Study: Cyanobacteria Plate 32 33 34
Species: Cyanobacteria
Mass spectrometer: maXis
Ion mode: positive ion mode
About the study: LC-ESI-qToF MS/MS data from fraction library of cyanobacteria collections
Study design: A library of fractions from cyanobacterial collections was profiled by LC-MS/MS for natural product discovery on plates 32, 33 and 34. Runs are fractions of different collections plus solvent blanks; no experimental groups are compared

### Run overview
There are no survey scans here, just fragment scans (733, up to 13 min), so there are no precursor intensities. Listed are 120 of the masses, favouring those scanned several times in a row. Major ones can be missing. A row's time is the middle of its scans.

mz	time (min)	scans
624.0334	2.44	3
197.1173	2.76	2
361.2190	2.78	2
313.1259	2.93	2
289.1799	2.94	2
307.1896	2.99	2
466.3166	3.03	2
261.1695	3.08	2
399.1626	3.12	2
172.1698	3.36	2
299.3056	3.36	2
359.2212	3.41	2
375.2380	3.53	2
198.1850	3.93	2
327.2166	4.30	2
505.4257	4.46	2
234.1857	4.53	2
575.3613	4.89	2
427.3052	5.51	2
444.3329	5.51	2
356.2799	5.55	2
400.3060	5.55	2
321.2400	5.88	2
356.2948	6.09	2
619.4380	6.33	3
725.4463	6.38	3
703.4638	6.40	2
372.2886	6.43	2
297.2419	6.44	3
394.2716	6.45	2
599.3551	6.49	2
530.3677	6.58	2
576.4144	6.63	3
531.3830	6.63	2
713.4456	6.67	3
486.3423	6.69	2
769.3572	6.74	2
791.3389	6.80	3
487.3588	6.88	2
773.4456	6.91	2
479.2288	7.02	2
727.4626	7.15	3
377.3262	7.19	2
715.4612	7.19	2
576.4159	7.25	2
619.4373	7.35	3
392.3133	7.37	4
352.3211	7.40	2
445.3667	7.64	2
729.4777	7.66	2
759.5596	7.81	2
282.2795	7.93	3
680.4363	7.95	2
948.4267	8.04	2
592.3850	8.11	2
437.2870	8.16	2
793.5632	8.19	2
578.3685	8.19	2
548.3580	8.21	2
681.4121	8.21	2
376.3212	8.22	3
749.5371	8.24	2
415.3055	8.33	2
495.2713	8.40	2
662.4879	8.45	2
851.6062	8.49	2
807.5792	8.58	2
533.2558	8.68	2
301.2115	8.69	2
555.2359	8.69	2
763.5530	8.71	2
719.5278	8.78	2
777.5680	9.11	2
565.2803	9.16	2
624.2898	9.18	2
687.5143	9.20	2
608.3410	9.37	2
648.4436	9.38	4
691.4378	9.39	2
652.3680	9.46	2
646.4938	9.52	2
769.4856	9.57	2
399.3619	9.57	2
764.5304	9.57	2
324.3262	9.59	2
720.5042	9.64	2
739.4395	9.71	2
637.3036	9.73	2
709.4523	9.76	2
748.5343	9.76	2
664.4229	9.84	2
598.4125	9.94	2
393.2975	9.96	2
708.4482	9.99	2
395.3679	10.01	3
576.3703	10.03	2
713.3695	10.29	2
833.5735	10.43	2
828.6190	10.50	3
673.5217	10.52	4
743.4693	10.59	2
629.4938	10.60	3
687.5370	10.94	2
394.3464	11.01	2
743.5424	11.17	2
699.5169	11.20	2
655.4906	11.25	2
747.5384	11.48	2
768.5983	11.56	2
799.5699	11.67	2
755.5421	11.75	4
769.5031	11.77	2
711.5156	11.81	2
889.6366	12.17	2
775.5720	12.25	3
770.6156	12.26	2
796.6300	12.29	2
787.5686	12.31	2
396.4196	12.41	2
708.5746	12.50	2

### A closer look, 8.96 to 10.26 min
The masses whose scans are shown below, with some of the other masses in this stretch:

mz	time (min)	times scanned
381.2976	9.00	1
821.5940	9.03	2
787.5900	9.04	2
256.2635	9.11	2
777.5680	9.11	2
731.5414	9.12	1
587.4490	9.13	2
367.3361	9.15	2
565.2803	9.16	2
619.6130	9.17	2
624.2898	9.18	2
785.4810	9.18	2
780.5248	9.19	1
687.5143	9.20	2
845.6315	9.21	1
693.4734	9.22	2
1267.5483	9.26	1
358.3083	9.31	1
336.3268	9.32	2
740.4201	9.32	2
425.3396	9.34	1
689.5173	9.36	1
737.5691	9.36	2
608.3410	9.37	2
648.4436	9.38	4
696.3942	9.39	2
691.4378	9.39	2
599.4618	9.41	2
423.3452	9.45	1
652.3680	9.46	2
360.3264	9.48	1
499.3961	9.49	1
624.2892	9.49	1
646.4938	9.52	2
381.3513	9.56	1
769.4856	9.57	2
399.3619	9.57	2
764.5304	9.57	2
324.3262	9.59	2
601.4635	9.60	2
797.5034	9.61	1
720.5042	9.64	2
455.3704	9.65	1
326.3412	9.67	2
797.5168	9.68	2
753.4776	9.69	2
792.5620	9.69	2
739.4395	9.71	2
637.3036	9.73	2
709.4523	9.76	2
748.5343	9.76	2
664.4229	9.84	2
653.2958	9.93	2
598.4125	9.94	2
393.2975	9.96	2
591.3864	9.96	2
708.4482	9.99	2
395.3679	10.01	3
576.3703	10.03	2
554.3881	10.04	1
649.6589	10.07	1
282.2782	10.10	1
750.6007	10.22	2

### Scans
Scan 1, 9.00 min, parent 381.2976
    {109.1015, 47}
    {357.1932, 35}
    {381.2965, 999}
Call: Tentatively the lipid MG 18:0 (C21H42O4, [M+Na]+). Another ion of the same compound would help confirm this.
Fragment ions:
  381.2965: C21H42NaO4+ precursor
  109.1015: C8H13+

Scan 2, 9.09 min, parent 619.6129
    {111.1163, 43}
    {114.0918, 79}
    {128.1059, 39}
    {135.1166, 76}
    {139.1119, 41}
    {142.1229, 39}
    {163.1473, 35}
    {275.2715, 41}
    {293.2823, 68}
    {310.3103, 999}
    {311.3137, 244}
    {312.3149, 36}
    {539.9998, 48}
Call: Composition C40H79N2O2+; not identified further.
Fragment ions:
  310.3103: C20H40NO+
  293.2823: C20H37O+
  275.2715: C20H35+
  139.1119: C9H15O+
  135.1166: C10H15+
  114.0918: C6H12NO+
  111.1163: C8H15+

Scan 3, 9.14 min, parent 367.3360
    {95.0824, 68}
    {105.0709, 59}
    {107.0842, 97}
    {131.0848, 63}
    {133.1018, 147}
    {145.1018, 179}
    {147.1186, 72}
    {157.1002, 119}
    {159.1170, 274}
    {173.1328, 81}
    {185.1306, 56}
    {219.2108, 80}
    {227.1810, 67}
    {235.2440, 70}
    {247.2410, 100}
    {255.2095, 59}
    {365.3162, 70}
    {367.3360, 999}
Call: Composition C27H43+; not identified further.
Fragment ions:
  367.3360: C27H43+ precursor
  255.2095: C19H27+
  247.2410: C18H31+
  219.2108: C16H27+
  173.1328: C13H17+
  159.1170: C12H15+
  157.1002: C12H13+
  145.1018: C11H13+
  133.1018: C10H13+
  131.0848: C10H11+
  105.0709: C8H9+

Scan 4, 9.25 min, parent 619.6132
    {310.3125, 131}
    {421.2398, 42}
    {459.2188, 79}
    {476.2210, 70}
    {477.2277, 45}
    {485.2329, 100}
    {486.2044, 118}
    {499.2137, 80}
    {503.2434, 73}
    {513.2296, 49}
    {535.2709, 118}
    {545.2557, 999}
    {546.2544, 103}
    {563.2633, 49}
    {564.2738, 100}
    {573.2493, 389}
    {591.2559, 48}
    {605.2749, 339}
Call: Composition C40H79N2O2+; not identified further. This scan alone may not settle the call. Much of the strong signal is not assigned to this ion.

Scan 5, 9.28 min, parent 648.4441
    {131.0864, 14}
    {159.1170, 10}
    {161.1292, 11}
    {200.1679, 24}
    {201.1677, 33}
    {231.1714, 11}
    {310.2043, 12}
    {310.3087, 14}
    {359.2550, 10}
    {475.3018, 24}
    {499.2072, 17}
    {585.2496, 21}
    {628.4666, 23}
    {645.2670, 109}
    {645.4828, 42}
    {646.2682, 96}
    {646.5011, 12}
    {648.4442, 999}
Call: Small ions: 159.1170 C12H15+, 131.0864 C10H11+.

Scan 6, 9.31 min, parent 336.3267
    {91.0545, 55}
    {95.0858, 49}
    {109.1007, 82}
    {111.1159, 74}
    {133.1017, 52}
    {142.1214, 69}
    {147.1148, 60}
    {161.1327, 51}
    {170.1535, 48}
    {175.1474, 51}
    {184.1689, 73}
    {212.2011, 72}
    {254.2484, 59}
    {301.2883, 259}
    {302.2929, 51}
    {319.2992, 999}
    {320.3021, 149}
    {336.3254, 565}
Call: Composition C22H42NO+; not identified further.
Fragment ions:
  336.3254: C22H42NO+ precursor
  319.2992: C22H39O+ (NH3 lost)
  301.2883: C22H37+ (H2O + NH3 lost)
  254.2484: C16H32NO+ (C6H10 lost)
  212.2011: C13H26NO+
  184.1689: C11H22NO+
  175.1474: C13H19+
  170.1535: C10H20NO+
  161.1327: C12H17+
  133.1017: C10H13+
  111.1159: C8H15+
  109.1007: C8H13+
  95.0858: C7H11+
  91.0545: C7H7+

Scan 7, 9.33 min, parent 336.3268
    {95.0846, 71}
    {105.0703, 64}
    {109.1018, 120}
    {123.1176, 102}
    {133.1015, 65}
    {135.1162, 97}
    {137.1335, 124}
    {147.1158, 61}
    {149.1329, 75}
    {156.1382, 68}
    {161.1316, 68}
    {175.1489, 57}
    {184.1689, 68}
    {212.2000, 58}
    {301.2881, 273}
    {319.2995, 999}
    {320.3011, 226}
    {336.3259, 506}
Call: Ion formula probably C22H42NO+.
Fragment ions:
  336.3259: C22H42NO+ precursor
  319.2995: C22H39O+ (NH3 lost)
  301.2881: C22H37+ (H2O + NH3 lost)
  212.2000: C13H26NO+
  184.1689: C11H22NO+
  175.1489: C13H19+
  161.1316: C12H17+
  156.1382: C9H18NO+
  149.1329: C11H17+
  147.1158: C11H15+
  137.1335: C10H17+
  135.1162: C10H15+
  133.1015: C10H13+
  123.1176: C9H15+
  109.1018: C8H13+
  105.0703: C8H9+
  95.0846: C7H11+

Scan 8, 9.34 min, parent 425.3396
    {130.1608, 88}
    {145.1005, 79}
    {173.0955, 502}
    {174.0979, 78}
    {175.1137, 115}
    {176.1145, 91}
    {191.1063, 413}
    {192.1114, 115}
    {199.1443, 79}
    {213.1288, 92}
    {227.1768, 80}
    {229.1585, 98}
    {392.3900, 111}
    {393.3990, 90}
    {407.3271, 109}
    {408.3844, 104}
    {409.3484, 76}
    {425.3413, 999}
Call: Ion formula probably C29H45O2+.

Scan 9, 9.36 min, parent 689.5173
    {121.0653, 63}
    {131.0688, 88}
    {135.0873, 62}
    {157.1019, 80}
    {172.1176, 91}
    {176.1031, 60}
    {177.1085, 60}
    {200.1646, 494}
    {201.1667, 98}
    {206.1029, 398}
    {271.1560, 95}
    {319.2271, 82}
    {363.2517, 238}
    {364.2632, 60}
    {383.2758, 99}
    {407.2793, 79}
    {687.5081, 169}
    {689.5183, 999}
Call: Small ions: 157.1019 C12H13+, 121.0653 C8H9O+.

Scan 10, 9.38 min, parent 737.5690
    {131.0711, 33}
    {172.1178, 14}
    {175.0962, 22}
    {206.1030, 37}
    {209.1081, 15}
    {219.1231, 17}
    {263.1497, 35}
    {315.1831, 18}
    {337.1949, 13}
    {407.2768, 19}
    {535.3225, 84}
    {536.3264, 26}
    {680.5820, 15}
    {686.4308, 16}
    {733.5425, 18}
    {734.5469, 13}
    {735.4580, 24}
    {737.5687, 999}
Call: Small ions: 131.0711 C6H11O3+.

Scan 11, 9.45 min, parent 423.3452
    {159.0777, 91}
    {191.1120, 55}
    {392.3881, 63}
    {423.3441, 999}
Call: Composition C24H48NaO4+; not identified further. Another ion of the same compound would help confirm this.

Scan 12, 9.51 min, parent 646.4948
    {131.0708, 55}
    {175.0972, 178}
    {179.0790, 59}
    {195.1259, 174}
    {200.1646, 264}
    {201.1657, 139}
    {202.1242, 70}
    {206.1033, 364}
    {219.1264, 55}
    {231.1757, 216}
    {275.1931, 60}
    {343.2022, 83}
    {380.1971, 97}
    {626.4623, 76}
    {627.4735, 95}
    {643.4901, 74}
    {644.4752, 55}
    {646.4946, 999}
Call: Small ions: 131.0708 C6H11O3+.

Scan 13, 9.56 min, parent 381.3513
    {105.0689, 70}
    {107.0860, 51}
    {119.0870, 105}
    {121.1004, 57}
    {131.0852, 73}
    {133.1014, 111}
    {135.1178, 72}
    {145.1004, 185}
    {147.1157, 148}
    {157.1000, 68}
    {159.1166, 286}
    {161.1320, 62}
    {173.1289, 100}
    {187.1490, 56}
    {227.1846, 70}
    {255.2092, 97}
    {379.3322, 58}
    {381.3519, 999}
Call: Composition C28H45+; not identified further. Class: Steroids and steroid derivatives.
Fragment ions:
  381.3519: C28H45+ precursor
  255.2092: C19H27+
  187.1490: C14H19+
  161.1320: C12H17+
  159.1166: C12H15+
  157.1000: C12H13+
  147.1157: C11H15+
  145.1004: C11H13+
  135.1178: C10H15+
  133.1014: C10H13+
  131.0852: C10H11+
  121.1004: C9H13+
  107.0860: C8H11+
  105.0689: C8H9+

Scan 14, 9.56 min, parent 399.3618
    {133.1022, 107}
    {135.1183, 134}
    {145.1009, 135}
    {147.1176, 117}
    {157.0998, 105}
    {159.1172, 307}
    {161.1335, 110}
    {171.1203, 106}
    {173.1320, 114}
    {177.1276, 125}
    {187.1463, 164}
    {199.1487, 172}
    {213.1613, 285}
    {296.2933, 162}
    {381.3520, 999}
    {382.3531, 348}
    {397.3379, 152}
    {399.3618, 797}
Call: Composition C28H47O+; not identified further. Class: Steroids and steroid derivatives.
Chance of each structure:
  ergosta-5,7-dien-3betabeta-ol, CC(C)C(C)CCC(C)C1CCC2C3=CC=C4CC(O)CCC4(C)C3CCC21C as [M+H]+, p=0.09
  CC(C)C(C)CCC(C)C1CCC2C3C(O)C(O)C4CC(O)CCC4(C)C3CCC12C as [M+H-2H2O]+ (in silico), p=0.03
  none of these, p=0.88
Fragment ions:
  399.3618: C28H47O+ precursor
  381.3520: C28H45+ (H2O lost)
  199.1487: C15H19+
  177.1276: C12H17O+
  173.1320: C13H17+
  161.1335: C12H17+
  159.1172: C12H15+
  147.1176: C11H15+
  145.1009: C11H13+
  133.1022: C10H13+

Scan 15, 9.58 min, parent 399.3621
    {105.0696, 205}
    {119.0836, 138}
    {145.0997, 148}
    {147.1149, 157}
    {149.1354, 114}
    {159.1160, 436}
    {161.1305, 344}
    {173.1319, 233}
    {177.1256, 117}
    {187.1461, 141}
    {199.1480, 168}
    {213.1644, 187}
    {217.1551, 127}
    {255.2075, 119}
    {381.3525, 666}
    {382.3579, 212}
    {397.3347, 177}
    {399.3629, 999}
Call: Composition C28H47O+; not identified further.

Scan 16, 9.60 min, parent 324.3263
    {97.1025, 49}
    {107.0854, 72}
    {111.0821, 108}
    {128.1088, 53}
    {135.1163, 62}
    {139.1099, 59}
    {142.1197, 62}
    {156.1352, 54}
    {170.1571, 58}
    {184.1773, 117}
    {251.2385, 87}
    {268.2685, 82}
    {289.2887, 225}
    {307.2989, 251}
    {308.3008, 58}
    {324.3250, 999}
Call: Composition C21H42NO+; not identified further.

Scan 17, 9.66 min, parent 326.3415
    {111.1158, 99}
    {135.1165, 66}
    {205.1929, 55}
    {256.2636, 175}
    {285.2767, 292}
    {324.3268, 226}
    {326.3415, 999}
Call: Composition C21H44NO+; not identified further.

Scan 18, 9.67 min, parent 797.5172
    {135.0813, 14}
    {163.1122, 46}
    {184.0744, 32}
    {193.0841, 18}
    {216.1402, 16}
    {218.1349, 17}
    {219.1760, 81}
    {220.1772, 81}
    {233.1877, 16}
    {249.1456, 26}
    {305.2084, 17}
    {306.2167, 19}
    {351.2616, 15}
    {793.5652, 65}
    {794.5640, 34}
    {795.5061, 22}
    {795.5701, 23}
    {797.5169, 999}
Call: Small ions: 163.1122 C11H15O+, 135.0813 C9H11O+.

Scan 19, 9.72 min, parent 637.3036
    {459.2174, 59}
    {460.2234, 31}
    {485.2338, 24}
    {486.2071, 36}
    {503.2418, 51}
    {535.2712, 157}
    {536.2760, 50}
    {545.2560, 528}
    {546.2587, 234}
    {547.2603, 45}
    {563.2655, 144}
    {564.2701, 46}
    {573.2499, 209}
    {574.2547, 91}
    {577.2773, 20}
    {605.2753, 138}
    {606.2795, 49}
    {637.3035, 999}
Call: Ion C37H41N4O6+, likely [M+H]+ of C37H40N4O6; structure open. Class: Tetrapyrroles and derivatives.
Chance of each structure for C37H40N4O6 [M+H]+:
  C=Cc1c(C)c2cc3[nH]c(cc4nc(c(CC(=O)OC)c5nc(cc1[nH]2)C(C)=C5C(=O)OC)C(CCC(=O)OC)C4C)c(C)c3C=C, p=0.33
  C=Cc1cc2cc3[nH]c(cc4nc(cc5nc(cc1[nH]2)C(C)=C5CCC(=O)OC)C(CCC(=O)OC)=C4C)c(C)c3CCC(=O)OC, p=0.03
  none of these, p=0.64
Fragment ions:
  637.3035: C37H41N4O6+ precursor
  605.2753: C36H37N4O5+ (CH4O lost)
  573.2499: C35H33N4O4+
  563.2655: C34H35N4O4+ (C3H6O2 lost)
  545.2560: C34H33N4O3+ (C3H8O3 lost)
  535.2712: C33H35N4O3+
  486.2071: C33H28NO3+
  460.2234: C27H30N3O4+

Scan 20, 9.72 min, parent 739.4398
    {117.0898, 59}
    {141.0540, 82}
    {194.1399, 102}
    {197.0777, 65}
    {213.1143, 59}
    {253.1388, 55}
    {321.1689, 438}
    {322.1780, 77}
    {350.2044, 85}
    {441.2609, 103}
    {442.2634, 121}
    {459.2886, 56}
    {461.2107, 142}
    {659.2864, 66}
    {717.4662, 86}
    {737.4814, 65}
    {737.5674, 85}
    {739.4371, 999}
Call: Ion formula probably C41H64NaO10+.
Fragment ions:
  739.4371: C41H64NaO10+ precursor
  459.2886: C29H40NaO3+
  322.1780: C18H26O5+•
  197.0777: C8H14NaO4+
  141.0540: C7H9O3+

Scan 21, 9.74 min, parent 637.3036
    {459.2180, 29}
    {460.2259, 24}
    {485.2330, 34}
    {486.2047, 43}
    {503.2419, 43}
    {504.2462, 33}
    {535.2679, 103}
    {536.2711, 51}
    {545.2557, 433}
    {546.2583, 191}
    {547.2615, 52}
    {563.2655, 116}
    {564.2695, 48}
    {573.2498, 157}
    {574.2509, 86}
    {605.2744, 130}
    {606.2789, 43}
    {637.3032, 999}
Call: Ion C37H41N4O6+, likely [M+H]+ of C37H40N4O6; structure open. Class: Tetrapyrroles and derivatives.
Chance of each structure for C37H40N4O6 [M+H]+:
  C=Cc1c(C)c2cc3[nH]c(cc4nc(c(CC(=O)OC)c5nc(cc1[nH]2)C(C)=C5C(=O)OC)C(CCC(=O)OC)C4C)c(C)c3C=C, p=0.33
  C=Cc1cc2cc3[nH]c(cc4nc(cc5nc(cc1[nH]2)C(C)=C5CCC(=O)OC)C(CCC(=O)OC)=C4C)c(C)c3CCC(=O)OC, p=0.03
  none of these, p=0.64
Fragment ions:
  637.3032: C37H41N4O6+ precursor
  605.2744: C36H37N4O5+ (CH4O lost)
  573.2498: C35H33N4O4+
  563.2655: C34H35N4O4+ (C3H6O2 lost)
  545.2557: C34H33N4O3+ (C3H8O3 lost)
  535.2679: C33H35N4O3+

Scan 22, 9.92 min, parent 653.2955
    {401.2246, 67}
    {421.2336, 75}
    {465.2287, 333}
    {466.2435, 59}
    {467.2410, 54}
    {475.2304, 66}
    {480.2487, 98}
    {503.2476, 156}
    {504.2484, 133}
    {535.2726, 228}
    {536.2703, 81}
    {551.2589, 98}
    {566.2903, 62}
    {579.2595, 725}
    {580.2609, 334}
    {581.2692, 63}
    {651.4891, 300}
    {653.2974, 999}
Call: Ion C37H41N4O7+, likely [M+H]+ of C37H40N4O7; structure open.
Chance of each structure for C37H40N4O7 [M+H]+:
  C=Cc1c2[nH]c(c1C)C=C1N=C(C(=C(O)C(=O)OC)C3=NC(=CC4=NC(=C2)C(C)=C4CC)C(C)=C3C(=O)OC)C(CCC(=O)OC)C1C, p=0.12
  none of these, p=0.88
Fragment ions:
  653.2974: C37H41N4O7+ precursor
  579.2595: C34H35N4O5+ (C3H6O2 lost)
  566.2903: C36H40NO5+ (CHN3O2 lost)
  551.2589: C30H37N3O7+•
  536.2703: C34H36N2O4+•
  535.2726: C33H35N4O3+
  504.2484: C29H34N3O5+
  503.2476: C25H35N4O7+
  480.2487: C27H34N3O5+
  421.2336: C22H33N2O6+

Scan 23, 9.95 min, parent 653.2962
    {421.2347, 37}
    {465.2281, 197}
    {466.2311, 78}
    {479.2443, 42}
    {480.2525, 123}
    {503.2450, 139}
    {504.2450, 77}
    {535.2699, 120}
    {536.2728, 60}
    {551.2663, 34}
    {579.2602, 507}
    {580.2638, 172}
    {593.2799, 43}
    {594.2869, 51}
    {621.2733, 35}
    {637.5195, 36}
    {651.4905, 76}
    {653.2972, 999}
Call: Ion C37H41N4O7+, likely [M+H]+ of C37H40N4O7; structure open.
Chance of each structure for C37H40N4O7 [M+H]+:
  C=Cc1c2[nH]c(c1C)C=C1N=C(C(=C(O)C(=O)OC)C3=NC(=CC4=NC(=C2)C(C)=C4CC)C(C)=C3C(=O)OC)C(CCC(=O)OC)C1C, p=0.12
  none of these, p=0.88
Fragment ions:
  653.2972: C37H41N4O7+ precursor
  621.2733: C36H37N4O6+ (CH4O lost)
  579.2602: C34H35N4O5+ (C3H6O2 lost)
  551.2663: C33H35N4O4+
  504.2450: C36H30N3+
  480.2525: C32H34NO3+

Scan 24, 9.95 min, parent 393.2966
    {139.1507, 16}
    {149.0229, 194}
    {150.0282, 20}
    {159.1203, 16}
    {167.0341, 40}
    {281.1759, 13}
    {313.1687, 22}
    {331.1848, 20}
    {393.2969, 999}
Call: Ion C22H42NaO4+, likely [M+Na]+ of C22H42O4; structure open.

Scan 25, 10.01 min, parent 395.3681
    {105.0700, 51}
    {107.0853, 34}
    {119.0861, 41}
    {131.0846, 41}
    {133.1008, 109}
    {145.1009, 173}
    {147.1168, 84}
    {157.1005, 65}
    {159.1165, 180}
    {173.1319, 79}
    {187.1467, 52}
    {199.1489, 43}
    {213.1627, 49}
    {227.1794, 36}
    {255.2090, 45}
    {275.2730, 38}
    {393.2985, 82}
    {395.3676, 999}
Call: Ion formula probably C29H47+. Class: Steroids and steroid derivatives.
Chance of each structure:
  Ikshusterol, CCC(CCC(C)C1CCC2C3C(O)C=C4CC(O)CCC4(C)C3CCC12C)C(C)C as [M+H-2H2O]+, p=0.19
  Stigmast-4-ene-3,6-diol, CCC(CCC(C)C1CCC2C3CC(O)C4=CC(O)CCC4(C)C3CCC12C)C(C)C as [M+H-2H2O]+, p=0.04
  CCC(CCC(C)C1CCC2C3C=CC4=CC=CCC4(C)C3CCC12C)C(C)C as [M+H]+, p=0.04
  none of these, p=0.73
Fragment ions:
  395.3676: C29H47+ precursor
  275.2730: C20H35+
  255.2090: C19H27+
  227.1794: C17H23+
  213.1627: C16H21+
  199.1489: C15H19+
  187.1467: C14H19+
  173.1319: C13H17+
  159.1165: C12H15+
  157.1005: C12H13+
  147.1168: C11H15+
  145.1009: C11H13+
  133.1008: C10H13+
  131.0846: C10H11+
  119.0861: C9H11+
  107.0853: C8H11+
  105.0700: C8H9+

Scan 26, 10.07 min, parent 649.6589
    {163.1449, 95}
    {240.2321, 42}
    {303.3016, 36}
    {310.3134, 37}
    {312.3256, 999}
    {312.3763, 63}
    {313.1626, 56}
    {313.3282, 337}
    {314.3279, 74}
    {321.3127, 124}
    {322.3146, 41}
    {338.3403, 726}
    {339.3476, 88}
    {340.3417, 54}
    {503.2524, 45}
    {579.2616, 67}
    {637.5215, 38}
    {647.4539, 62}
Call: Ion formula probably C42H85N2O2+. Class: Fatty Acyls.
Fragment ions:
  338.3403: C22H44NO+
  312.3256: C20H42NO+
  240.2321: C15H30NO+
  163.1449: C7H19N2O2+

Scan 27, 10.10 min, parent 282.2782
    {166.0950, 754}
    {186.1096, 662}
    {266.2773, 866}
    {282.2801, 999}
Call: Ion formula probably C18H36NO+. Much of the strong signal is not assigned to this ion.

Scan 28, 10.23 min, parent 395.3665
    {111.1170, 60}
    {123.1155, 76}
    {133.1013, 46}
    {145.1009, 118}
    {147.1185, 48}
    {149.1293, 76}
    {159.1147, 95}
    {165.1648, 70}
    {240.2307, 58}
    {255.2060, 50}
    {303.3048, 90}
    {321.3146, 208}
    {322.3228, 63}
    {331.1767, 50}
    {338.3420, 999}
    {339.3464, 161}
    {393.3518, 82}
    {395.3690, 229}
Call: Ion formula probably C29H47+. This scan alone may not settle the call. Much of the strong signal is not assigned to this ion.

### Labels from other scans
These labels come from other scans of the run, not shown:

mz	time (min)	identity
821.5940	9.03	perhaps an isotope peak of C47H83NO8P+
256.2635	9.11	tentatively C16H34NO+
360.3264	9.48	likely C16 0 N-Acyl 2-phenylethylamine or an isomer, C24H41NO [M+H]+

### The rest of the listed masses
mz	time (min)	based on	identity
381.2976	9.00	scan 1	tentatively MG 18:0, C21H42O4 [M+Na]+
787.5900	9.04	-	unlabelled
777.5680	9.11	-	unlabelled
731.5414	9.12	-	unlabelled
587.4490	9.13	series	probably an ethoxylated polymer, in a series 44.026 Da apart in neutral mass
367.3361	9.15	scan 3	C27H43+
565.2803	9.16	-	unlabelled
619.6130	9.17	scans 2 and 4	C40H79N2O2+
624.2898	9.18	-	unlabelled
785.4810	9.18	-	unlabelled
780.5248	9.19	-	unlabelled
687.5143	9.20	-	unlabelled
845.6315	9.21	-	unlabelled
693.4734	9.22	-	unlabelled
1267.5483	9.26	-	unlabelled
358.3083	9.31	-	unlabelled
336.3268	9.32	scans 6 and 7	C22H42NO+
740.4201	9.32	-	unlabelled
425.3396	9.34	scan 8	tentatively C29H45O2+
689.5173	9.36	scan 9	unlabelled
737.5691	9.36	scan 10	unlabelled
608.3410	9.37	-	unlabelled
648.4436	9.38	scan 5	unlabelled
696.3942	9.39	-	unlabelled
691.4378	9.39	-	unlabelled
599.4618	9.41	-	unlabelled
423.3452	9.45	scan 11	probably C24H48NaO4+
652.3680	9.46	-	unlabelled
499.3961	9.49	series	probably an ethoxylated polymer, in a series 44.026 Da apart in neutral mass
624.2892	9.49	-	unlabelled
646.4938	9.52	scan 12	unlabelled
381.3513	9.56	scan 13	C28H45+
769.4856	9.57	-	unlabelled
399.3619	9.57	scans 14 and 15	C28H47O+
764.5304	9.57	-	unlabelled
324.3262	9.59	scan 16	probably C21H42NO+
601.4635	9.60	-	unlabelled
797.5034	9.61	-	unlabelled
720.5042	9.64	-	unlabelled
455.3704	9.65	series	probably an ethoxylated polymer, in a series 44.026 Da apart in neutral mass
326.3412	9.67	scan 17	probably C21H44NO+
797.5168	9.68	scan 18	unlabelled
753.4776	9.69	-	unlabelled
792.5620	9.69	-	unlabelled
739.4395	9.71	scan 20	tentatively C41H64NaO10+
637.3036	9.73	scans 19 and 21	probably C37H40N4O6 [M+H]+
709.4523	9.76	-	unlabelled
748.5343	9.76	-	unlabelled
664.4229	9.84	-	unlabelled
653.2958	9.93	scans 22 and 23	probably C37H40N4O7 [M+H]+
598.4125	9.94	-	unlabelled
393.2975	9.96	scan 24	probably C22H42O4 [M+Na]+
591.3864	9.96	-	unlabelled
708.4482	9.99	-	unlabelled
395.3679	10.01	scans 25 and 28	tentatively C29H47+
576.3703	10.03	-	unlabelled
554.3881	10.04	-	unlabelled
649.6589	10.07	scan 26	tentatively C42H85N2O2+
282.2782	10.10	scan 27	tentatively C18H36NO+ (the spectrum may be mixed)
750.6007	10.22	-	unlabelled